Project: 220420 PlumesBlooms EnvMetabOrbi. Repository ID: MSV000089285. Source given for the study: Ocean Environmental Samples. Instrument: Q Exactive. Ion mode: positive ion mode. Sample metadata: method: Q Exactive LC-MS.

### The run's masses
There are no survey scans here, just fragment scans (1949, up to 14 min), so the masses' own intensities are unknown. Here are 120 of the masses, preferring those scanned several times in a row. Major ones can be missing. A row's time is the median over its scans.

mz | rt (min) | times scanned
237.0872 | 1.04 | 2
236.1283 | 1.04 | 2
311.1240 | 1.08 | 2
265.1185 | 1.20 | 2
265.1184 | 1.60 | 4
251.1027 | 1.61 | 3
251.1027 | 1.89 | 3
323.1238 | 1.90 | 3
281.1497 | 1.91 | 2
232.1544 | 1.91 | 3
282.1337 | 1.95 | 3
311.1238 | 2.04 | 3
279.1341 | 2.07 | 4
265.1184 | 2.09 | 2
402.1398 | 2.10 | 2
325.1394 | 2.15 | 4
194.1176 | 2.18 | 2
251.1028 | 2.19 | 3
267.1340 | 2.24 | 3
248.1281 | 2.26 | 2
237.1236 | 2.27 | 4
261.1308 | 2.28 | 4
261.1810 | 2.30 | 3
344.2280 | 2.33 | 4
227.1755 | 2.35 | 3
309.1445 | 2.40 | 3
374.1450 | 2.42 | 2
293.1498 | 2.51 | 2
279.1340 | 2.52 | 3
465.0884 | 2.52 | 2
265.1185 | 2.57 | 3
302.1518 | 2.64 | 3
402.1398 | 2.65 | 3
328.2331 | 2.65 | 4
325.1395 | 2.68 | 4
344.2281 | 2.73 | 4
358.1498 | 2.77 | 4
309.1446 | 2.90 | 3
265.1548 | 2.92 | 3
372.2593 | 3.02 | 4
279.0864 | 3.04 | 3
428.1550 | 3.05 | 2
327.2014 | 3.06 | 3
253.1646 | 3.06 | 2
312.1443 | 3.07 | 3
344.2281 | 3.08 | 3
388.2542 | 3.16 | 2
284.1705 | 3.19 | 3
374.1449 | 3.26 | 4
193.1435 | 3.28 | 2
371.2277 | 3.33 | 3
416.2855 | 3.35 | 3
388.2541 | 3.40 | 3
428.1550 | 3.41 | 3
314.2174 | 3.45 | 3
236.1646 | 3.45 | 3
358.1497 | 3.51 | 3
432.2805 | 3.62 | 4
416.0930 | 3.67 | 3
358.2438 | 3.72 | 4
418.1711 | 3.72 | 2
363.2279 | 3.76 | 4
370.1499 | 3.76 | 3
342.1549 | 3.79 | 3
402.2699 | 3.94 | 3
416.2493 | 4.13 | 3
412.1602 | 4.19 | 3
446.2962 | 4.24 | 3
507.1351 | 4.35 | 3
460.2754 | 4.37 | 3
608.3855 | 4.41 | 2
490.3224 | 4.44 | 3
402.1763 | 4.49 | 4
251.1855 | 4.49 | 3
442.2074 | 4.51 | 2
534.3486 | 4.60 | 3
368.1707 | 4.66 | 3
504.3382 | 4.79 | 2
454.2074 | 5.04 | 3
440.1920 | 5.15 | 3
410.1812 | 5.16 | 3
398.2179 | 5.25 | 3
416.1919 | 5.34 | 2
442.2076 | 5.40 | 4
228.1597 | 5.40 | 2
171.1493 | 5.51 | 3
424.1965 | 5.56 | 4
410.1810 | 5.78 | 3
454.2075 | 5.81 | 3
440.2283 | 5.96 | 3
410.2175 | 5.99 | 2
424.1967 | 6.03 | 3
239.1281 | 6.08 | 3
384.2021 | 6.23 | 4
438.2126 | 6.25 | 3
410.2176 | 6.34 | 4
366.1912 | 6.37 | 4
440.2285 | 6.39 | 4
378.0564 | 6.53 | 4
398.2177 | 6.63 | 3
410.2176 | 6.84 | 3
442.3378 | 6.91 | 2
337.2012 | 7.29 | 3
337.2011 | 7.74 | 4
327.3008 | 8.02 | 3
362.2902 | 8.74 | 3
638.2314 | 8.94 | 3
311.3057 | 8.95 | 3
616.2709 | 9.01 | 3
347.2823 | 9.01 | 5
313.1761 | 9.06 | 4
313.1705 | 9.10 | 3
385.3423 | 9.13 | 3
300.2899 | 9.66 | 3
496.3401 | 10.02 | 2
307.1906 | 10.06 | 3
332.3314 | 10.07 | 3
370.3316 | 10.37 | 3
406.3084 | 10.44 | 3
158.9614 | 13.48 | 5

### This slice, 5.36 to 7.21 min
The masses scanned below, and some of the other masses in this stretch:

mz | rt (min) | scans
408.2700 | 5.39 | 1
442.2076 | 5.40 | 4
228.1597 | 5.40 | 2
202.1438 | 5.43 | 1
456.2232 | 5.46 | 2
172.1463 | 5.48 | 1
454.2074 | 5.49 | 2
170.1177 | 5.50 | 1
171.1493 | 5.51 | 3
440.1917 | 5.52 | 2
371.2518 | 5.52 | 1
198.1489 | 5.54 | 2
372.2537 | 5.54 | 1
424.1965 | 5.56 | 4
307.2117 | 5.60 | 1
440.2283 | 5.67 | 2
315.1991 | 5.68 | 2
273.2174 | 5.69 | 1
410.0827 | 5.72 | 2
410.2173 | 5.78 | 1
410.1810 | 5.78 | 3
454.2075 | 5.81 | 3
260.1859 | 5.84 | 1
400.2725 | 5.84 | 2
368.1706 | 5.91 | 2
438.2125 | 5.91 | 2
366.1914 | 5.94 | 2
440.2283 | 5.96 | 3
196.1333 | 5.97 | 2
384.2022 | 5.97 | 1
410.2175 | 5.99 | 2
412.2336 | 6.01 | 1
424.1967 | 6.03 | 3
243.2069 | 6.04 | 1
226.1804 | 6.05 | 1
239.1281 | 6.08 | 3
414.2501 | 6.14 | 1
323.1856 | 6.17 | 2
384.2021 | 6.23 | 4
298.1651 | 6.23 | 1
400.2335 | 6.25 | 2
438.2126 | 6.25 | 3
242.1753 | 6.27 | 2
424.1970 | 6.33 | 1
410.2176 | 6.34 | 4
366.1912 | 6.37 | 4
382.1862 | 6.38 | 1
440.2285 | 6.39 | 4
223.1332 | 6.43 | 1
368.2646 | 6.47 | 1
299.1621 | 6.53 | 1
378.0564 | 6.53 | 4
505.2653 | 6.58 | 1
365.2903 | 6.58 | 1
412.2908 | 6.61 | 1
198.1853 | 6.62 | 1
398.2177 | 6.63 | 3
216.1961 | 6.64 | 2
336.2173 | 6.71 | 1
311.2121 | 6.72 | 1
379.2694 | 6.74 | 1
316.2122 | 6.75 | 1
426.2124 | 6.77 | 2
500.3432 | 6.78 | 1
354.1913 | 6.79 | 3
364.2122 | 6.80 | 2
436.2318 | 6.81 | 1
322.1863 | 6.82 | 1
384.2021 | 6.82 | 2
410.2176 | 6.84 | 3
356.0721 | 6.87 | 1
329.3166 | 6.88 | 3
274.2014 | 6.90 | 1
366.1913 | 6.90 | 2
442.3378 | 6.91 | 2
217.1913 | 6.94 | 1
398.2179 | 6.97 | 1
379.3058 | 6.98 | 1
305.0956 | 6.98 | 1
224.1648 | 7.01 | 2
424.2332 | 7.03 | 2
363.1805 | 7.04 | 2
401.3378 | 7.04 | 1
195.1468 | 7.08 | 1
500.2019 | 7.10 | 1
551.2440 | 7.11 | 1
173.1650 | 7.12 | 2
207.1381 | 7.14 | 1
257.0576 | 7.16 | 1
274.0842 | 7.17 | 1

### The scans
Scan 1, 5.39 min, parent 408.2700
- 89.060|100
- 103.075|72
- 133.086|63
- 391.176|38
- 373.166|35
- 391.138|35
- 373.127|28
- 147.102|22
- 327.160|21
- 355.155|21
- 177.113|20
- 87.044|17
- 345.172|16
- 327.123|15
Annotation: Small ions: 147.102 C7H15O3+, 133.086 C6H13O3+, 103.075 C5H11O2+, 89.060 C4H9O2+, 87.044 C4H7O2+. Possible markers: 133.086 (polyethylene glycol unit), 89.060 (polyethylene glycol unit).

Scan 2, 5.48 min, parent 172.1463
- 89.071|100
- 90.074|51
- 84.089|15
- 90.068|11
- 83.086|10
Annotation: Small ions: 89.071 C3H9N2O+, 83.086 C6H11+.

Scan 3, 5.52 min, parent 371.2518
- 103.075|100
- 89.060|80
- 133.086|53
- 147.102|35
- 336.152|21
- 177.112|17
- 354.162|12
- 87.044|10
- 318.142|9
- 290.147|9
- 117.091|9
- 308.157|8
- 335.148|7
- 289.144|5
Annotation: Small ions: 147.102 C7H15O3+, 133.086 C6H13O3+, 117.091 C6H13O2+, 103.075 C5H11O2+, 89.060 C4H9O2+, 87.044 C4H7O2+. Possible markers: 133.086 (polyethylene glycol unit), 89.060 (polyethylene glycol unit).

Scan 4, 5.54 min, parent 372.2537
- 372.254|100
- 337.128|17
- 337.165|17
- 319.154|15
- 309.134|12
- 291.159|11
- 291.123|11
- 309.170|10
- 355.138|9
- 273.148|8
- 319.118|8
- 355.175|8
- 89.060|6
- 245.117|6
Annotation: Best ion formula, uncertain: C23H34NO3+. This ion alone may not settle the call.

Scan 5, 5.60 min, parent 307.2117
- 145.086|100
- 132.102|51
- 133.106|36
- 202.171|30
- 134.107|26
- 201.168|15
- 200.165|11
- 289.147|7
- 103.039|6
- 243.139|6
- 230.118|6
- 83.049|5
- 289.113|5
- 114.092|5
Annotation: Best ion formula, uncertain: C15H31O6+. The call may need more than this one scan.

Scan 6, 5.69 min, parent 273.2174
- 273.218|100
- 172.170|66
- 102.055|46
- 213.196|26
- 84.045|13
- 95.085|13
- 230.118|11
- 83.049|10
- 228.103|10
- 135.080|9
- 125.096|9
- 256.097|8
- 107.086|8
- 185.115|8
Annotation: C14H29N2O3+; most likely C14H28N2O3 as [M+H]+. No structure assigned. (p = 0.88). Likely class: Carboxylic acids and derivatives. A better scan would help confirm this.
Annotated peaks:
  273.218: precursor
  213.196: C12H25N2O+ (C2H4O2 lost)
  172.170: C10H22NO+
  135.080: C9H11O+
  125.096: C8H13O+
  107.086: C8H11+
  102.055: C4H8NO2+
  95.085: C7H11+
  84.045: C4H6NO+
  83.049: C5H7O+
Candidates for C14H28N2O3 [M+H]+, with the chance of each:
  0.14 CCCCCCCCNC(=O)CCNCCC(=O)O (in silico)
  0.86 other

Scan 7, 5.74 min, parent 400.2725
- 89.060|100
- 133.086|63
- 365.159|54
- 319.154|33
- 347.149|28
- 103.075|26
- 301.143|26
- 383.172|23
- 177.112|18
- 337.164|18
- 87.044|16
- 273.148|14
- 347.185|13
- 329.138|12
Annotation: Small ions: 133.086 C6H13O3+, 103.075 C5H11O2+, 89.060 C4H9O2+, 87.044 C4H7O2+. Possible markers: 133.086 (polyethylene glycol unit), 89.060 (polyethylene glycol unit).

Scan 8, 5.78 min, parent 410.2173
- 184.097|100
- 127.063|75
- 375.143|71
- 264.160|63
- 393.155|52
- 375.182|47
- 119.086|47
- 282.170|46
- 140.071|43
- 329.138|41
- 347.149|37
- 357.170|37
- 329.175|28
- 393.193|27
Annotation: Best ion formula, uncertain: C21H32NO7+. (p = 0.78).
Annotated peaks:
  357.170: C21H25O5+ (2 H2O + NH3 lost)
  347.149: C19H23O6+
  329.175: C20H25O4+
  329.138: C19H21O5+
  282.170: C15H24NO4+
  264.160: C15H22NO3+
  184.097: C9H14NO3+
  140.071: C7H10NO2+
  119.086: C9H11+

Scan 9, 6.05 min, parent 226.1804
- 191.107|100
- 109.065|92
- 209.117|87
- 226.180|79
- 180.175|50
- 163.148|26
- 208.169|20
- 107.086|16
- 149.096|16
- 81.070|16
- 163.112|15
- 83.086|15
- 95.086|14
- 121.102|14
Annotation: Best ion formula, uncertain: C13H24NO2+. (p = 0.65).
Annotated peaks:
  226.180: precursor
  208.169: C13H22NO+ (H2O lost)
  180.175: C12H22N+ (CH2O2 lost)
  163.148: C12H19+ (CH5NO2 lost)
  163.112: C11H15O+
  149.096: C10H13O+
  121.102: C9H13+
  109.065: C7H9O+
  107.086: C8H11+
  95.086: C7H11+
  83.086: C6H11+
  81.070: C6H9+

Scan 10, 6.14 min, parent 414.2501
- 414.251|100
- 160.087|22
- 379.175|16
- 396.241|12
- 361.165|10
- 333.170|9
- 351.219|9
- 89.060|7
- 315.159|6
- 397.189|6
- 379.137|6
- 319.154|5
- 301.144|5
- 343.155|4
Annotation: Small ions: 160.087 C9H10N3+, 89.060 C4H9O2+. Possible markers: 89.060 (polyethylene glycol unit).

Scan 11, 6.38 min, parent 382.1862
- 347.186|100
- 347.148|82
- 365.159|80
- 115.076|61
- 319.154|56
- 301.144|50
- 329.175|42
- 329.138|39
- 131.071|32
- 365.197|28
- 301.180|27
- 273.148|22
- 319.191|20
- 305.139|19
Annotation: C19H28NO7+; most likely C19H24O7 as [M+NH4]+. No structure assigned. (p = 0.93).
Annotated peaks:
  365.159: C19H25O7+ (NH3 lost)
  347.148: C19H23O6+ (H2O + NH3 lost)
  329.138: C19H21O5+ (2 H2O + NH3 lost)
  319.154: C18H23O5+ (CH5NO2 lost)
  305.139: C17H21O5+ (C2H7NO2 lost)
  301.144: C18H21O4+
  273.148: C17H21O3+
  131.071: C6H11O3+
  115.076: C6H11O2+

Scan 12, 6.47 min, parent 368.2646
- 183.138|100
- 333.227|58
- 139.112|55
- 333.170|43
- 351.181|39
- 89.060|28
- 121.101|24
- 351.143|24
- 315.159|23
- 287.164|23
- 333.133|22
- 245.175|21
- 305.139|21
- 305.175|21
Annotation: Best ion formula, uncertain: C17H38NO7+. The call may need more than this one scan. (p = 0.66).
Annotated peaks:
  333.227: C17H33O6+ (H2O + NH3 lost)
  183.138: C11H19O2+
  139.112: C9H15O+
  121.101: C9H13+
  89.060: C4H9O2+
Candidates for C17H34O7 [M+NH4]+, with the chance of each:
  0.45 CCCCCCOCCOCCOCCOCCOCC(=O)OC
  0.55 other

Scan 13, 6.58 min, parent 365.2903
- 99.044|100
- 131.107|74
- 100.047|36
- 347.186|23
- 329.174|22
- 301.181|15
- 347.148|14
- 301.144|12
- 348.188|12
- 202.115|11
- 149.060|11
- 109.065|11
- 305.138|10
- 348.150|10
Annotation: Small ions: 131.107 C7H15O2+, 109.065 C7H9O+, 99.044 C5H7O2+.

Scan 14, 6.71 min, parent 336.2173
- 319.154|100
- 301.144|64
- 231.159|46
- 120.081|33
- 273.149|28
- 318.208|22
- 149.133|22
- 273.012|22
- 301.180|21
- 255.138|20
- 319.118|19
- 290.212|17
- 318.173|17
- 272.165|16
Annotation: Best ion formula, uncertain: C19H30NO4+. (p = 0.81).
Annotated peaks:
  301.180: C19H25O3+ (H2O + NH3 lost)
  290.212: C18H28NO2+ (CH2O2 lost)
  273.149: C17H21O3+
  272.165: C17H22NO2+
  255.138: C17H19O2+
  231.159: C12H23O4+
  149.133: C11H17+

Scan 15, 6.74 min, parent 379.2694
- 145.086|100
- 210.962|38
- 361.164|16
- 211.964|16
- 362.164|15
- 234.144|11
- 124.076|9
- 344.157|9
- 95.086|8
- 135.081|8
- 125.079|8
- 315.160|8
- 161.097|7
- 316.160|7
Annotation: Small ions: 145.086 C7H13O3+, 135.081 C9H11O+, 124.076 C7H10NO+, 95.086 C7H11+.

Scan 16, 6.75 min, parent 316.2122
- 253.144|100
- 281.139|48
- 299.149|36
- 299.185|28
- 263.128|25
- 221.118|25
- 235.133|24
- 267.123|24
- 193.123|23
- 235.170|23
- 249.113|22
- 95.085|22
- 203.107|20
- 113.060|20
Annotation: Best ion formula, uncertain: C16H30NO5+. (p = 0.85).
Annotated peaks:
  299.185: C16H27O5+ (NH3 lost)
  253.144: C14H21O4+
  235.170: C15H23O2+
  235.133: C14H19O3+
  221.118: C13H17O3+
  203.107: C13H15O2+
  113.060: C6H9O2+
  95.085: C7H11+

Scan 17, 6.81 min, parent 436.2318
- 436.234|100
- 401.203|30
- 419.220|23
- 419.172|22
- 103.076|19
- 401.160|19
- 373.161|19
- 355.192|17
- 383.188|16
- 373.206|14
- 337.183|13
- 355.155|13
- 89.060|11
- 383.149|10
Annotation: Small ions: 103.076 C5H11O2+, 89.060 C4H9O2+. Possible markers: 89.060 (polyethylene glycol unit).

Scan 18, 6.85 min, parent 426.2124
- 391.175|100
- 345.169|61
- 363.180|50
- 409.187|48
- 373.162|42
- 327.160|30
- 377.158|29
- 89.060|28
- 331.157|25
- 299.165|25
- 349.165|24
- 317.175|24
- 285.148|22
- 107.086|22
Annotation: C21H32NO8+; most likely C21H28O8 as [M+NH4]+. No structure assigned. (p = 0.94).
Annotated peaks:
  409.187: C21H29O8+ (NH3 lost)
  391.175: C21H27O7+ (H2O + NH3 lost)
  363.180: C20H27O6+ (CH5NO2 lost)
  349.165: C19H25O6+ (C2H7NO2 lost)
  345.169: C20H25O5+
  327.160: C20H23O4+
  317.175: C19H25O4+
  299.165: C19H23O3+
  285.148: C18H21O3+
  107.086: C8H11+
  89.060: C4H9O2+

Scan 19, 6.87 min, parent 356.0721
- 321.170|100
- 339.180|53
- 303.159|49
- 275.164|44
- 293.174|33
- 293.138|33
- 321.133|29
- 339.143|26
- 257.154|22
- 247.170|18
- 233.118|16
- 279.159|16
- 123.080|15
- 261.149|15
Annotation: Small ions: 123.080 C8H11O+.

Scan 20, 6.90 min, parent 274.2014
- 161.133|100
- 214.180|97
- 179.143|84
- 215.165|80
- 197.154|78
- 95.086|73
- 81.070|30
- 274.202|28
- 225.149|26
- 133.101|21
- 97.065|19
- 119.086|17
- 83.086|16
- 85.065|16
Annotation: Composition C14H28NO4+; not identified further. (p = 1.00).
Annotated peaks:
  274.202: precursor
  225.149: C13H21O3+
  215.165: C12H23O3+ (C2H5NO lost)
  214.180: C12H24NO2+ (C2H4O2 lost)
  197.154: C12H21O2+ (C2H7NO2 lost)
  179.143: C12H19O+
  161.133: C12H17+
  133.101: C10H13+
  119.086: C9H11+
  97.065: C6H9O+
  95.086: C7H11+
  85.065: C5H9O+
  83.086: C6H11+
  81.070: C6H9+

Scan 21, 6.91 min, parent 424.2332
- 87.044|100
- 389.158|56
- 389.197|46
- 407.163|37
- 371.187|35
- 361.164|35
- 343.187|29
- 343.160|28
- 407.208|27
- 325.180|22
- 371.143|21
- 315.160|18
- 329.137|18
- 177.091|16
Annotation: C22H34NO7+; most likely C22H30O7 as [M+NH4]+. No structure assigned. (p = 0.95).
Annotated peaks:
  389.197: C22H29O6+ (H2O + NH3 lost)
  371.187: C22H27O5+ (2 H2O + NH3 lost)
  325.180: C21H25O3+
  315.160: C19H23O4+
  177.091: C11H13O2+
  87.044: C4H7O2+

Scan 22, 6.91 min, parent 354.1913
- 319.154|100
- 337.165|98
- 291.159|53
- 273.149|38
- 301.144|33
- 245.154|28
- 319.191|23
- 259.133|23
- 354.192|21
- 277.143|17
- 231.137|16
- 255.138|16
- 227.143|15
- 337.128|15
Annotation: C18H28NO6+; most likely C18H24O6 as [M+NH4]+. No structure assigned. (p = 0.97).
Annotated peaks:
  354.192: precursor
  337.165: C18H25O6+ (NH3 lost)
  319.154: C18H23O5+ (H2O + NH3 lost)
  301.144: C18H21O4+ (2 H2O + NH3 lost)
  291.159: C17H23O4+ (CH5NO2 lost)
  277.143: C16H21O4+ (C2H7NO2 lost)
  273.149: C17H21O3+
  259.133: C16H19O3+
  255.138: C17H19O2+
  245.154: C16H21O2+
  231.137: C15H19O2+
  227.143: C16H19O+

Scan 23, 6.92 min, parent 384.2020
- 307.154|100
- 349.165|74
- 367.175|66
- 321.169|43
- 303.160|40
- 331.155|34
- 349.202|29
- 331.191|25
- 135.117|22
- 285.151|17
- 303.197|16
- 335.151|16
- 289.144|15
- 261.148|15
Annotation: C19H30NO7+; most likely C19H26O7 as [M+NH4]+. No structure assigned. (p = 0.91).
Annotated peaks:
  367.175: C19H27O7+ (NH3 lost)
  349.165: C19H25O6+ (H2O + NH3 lost)
  331.155: C19H23O5+ (2 H2O + NH3 lost)
  321.169: C18H25O5+ (CH5NO2 lost)
  307.154: C17H23O5+ (C2H7NO2 lost)
  303.160: C18H23O4+
  289.144: C17H21O4+
  261.148: C16H21O3+
  135.117: C10H15+

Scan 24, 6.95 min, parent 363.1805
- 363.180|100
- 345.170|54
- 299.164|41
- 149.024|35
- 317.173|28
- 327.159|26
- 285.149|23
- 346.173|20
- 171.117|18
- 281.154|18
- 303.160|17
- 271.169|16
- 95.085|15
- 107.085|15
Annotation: C20H27O6+; most likely C20H26O6 as [M+H]+. No structure assigned. (p = 0.92).
Annotated peaks:
  363.180: precursor
  345.170: C20H25O5+ (H2O lost)
  327.159: C20H23O4+ (2 H2O lost)
  303.160: C18H23O4+ (C2H4O2 lost)
  299.164: C19H23O3+ (CH2O2 + H2O lost)
  285.149: C18H21O3+ (C2H6O3 lost)
  281.154: C19H21O2+
  271.169: C18H23O2+ (C2H4O4 lost)
  171.117: C13H15+
  149.024: C8H5O3+
  107.085: C8H11+
  95.085: C7H11+

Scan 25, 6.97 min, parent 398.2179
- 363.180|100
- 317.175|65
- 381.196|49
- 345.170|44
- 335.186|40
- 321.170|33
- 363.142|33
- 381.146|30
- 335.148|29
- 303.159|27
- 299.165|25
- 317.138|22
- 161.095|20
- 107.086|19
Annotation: C20H32NO7+; most likely C20H28O7 as [M+NH4]+. No structure assigned. (p = 0.95).
Annotated peaks:
  363.180: C20H27O6+ (H2O + NH3 lost)
  345.170: C20H25O5+ (2 H2O + NH3 lost)
  335.186: C19H27O5+ (CH5NO2 lost)
  321.170: C18H25O5+ (C2H7NO2 lost)
  317.175: C19H25O4+
  317.138: C18H21O5+
  303.159: C18H23O4+
  299.165: C19H23O3+
  107.086: C8H11+

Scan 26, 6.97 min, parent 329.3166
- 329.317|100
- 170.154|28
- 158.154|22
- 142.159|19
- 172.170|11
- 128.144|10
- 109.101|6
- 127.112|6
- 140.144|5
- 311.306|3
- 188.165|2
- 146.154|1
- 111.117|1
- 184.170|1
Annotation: Composition C19H41N2O2+; not identified further. (p = 0.99).
Annotated peaks:
  329.317: precursor
  311.306: C19H39N2O+ (H2O lost)
  188.165: C10H22NO2+
  172.170: C10H22NO+
  170.154: C10H20NO+
  158.154: C9H20NO+
  146.154: C8H20NO+
  142.159: C9H20N+
  140.144: C9H18N+
  128.144: C8H18N+
  127.112: C8H15O+
  109.101: C8H13+

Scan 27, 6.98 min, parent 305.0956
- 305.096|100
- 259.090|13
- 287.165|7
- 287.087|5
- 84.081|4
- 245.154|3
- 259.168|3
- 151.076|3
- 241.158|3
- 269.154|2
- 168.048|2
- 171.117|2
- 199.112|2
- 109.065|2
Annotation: Neutral losses: CH2O2 to 259.090. Small ions: 171.117 C13H15+, 151.076 C9H11O2+, 109.065 C7H9O+, 84.081 C5H10N+. Possible markers: 84.081 (lysine or pipecolate immonium).

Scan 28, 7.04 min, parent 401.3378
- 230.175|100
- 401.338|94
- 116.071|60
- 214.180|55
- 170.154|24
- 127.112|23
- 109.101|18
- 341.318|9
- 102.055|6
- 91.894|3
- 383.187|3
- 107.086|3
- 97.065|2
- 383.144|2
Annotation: Tentative formulas, best first: C22H45N2O4+ 0.69. Top candidate: [M+H]+ of C22H44N2O4. Assuming C22H45N2O4+: peaks explained: 230.175 C12H24NO3+, 214.180 C12H24NO2+, 170.154 C10H20NO+, 127.112 C8H15O+, 116.071 C5H10NO2+, 109.101 C8H13+, 102.055 C4H8NO2+.

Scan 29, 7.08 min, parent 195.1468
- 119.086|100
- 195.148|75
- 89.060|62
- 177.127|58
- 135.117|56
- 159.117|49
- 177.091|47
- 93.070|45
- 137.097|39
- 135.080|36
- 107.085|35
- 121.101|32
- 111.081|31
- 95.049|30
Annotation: Composition C9H20N2NaO+; not identified further. This ion alone may not settle the call. Some main peaks are unassigned, so the spectrum may be mixed.

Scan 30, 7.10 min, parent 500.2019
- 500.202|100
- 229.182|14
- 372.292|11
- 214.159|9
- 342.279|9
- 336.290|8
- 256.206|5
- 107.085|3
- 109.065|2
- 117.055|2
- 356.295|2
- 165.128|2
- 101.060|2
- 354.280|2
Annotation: Small ions: 165.128 C11H17O+, 117.055 C5H9O3+, 109.065 C7H9O+, 107.085 C8H11+, 101.060 C5H9O2+.

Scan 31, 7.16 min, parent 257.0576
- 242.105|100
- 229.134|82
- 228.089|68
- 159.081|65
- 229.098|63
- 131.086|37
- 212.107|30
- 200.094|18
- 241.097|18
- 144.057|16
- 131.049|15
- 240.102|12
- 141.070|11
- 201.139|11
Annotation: Neutral losses: H3PO4 to 159.081. Small ions: 131.086 C10H11+.

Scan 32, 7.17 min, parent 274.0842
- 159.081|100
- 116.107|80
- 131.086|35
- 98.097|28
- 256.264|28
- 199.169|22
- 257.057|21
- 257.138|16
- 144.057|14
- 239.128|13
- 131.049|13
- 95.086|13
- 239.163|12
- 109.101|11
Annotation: Neutral losses: NH3 to 257.057. Tentative formulas, best first: C11H17NO5P+ 0.55; C12H17ClNO4+ 0.22. Assuming C11H17NO5P+: assigned product ions: 257.057 C11H14O5P+, 131.086 C10H11+, 131.049 C9H7O+, 116.107 C6H14NO+, 109.101 C8H13+, 98.097 C6H12N+, 95.086 C7H11+.

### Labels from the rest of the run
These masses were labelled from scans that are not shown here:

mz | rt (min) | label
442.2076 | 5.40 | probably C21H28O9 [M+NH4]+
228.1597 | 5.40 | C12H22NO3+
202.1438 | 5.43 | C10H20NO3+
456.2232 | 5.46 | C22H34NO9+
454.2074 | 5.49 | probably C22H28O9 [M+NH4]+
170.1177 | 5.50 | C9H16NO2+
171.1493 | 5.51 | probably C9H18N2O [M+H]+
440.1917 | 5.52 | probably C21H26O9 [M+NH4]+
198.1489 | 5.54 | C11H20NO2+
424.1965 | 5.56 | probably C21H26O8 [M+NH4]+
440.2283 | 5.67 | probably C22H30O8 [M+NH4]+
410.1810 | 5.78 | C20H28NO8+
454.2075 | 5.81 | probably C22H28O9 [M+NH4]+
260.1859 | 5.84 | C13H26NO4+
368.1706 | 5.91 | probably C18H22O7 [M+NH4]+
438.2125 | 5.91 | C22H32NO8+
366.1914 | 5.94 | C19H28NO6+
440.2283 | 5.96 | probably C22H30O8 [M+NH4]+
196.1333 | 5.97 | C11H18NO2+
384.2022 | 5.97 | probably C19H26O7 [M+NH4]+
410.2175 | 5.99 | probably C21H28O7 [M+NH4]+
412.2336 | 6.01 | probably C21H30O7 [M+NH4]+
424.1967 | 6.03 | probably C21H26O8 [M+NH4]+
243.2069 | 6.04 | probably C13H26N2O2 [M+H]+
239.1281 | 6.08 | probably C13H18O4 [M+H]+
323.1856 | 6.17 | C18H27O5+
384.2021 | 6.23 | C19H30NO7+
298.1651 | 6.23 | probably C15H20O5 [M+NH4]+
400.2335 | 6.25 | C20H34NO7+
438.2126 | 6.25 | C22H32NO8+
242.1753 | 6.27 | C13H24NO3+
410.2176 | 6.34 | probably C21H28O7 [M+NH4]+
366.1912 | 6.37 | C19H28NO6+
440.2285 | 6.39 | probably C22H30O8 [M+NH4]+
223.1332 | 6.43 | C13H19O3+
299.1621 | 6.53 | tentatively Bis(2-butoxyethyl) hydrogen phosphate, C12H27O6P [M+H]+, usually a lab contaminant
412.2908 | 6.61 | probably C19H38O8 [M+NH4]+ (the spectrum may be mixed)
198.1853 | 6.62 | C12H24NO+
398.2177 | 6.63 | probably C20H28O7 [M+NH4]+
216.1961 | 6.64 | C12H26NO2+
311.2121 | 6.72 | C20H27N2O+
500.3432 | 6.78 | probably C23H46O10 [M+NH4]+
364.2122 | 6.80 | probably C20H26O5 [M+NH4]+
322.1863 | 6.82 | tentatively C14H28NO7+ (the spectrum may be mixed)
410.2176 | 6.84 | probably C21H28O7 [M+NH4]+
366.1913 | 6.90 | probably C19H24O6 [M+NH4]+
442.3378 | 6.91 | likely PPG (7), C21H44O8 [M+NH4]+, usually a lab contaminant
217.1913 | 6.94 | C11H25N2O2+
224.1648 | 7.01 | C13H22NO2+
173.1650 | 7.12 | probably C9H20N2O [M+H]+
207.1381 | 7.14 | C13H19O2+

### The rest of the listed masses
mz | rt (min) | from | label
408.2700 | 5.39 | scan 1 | unlabelled
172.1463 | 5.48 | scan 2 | unlabelled
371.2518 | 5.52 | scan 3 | unlabelled
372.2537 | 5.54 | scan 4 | tentatively C23H34NO3+
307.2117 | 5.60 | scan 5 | tentatively C15H31O6+
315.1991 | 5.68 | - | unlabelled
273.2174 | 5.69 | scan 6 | probably C14H28N2O3 [M+H]+
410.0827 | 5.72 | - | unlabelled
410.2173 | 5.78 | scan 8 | tentatively C21H32NO7+
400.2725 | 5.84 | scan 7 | unlabelled
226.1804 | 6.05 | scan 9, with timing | probably [M+H-NH3]+ of the molecule that gives 243.2069 (C13H26N2O2)
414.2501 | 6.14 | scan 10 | unlabelled
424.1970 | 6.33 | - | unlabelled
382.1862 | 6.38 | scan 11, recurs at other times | probably C19H24O7 [M+NH4]+ (perhaps background, or a peak's tail)
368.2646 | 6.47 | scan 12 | tentatively C17H38NO7+
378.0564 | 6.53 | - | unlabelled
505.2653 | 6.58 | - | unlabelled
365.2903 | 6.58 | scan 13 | unlabelled
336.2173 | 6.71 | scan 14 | tentatively C19H30NO4+
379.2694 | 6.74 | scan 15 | unlabelled
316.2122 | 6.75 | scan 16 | tentatively C16H30NO5+
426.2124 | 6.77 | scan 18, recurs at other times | probably C21H28O8 [M+NH4]+ (perhaps background, or a peak's tail)
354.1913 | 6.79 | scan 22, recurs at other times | probably C18H24O6 [M+NH4]+ (perhaps background, or a peak's tail)
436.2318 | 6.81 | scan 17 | unlabelled
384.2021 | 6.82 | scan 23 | probably C19H26O7 [M+NH4]+
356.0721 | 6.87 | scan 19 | unlabelled
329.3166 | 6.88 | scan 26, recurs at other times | C19H41N2O2+ (perhaps background, or a peak's tail)
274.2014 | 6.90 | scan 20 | C14H28NO4+
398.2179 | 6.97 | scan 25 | probably C20H28O7 [M+NH4]+
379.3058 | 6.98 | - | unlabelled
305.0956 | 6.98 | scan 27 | unlabelled
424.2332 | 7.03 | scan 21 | probably C22H30O7 [M+NH4]+
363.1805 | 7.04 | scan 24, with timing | probably [M+H-H2O]+ of the molecule that gives 398.2179 (C20H28O7)
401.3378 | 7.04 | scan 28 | unlabelled
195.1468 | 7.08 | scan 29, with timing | probably [M+Na]+ of the molecule that gives 173.1650 (C9H20N2O)
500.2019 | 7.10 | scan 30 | unlabelled
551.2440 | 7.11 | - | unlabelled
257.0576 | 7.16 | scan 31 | unlabelled
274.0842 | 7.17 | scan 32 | unlabelled

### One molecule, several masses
- At 6.04 min, 2 masses probably come from one molecule, C13H26N2O2: 243.2069 [M+H]+ and 226.1804 [M+H-NH3]+.
- At 6.97 min, 2 masses probably come from one molecule, C20H28O7: 398.2179 [M+NH4]+ and 363.1805 [M+H-H2O]+.
- At 7.12 min, 2 masses probably come from one molecule, C9H20N2O: 173.1650 [M+H]+ and 195.1468 [M+Na]+.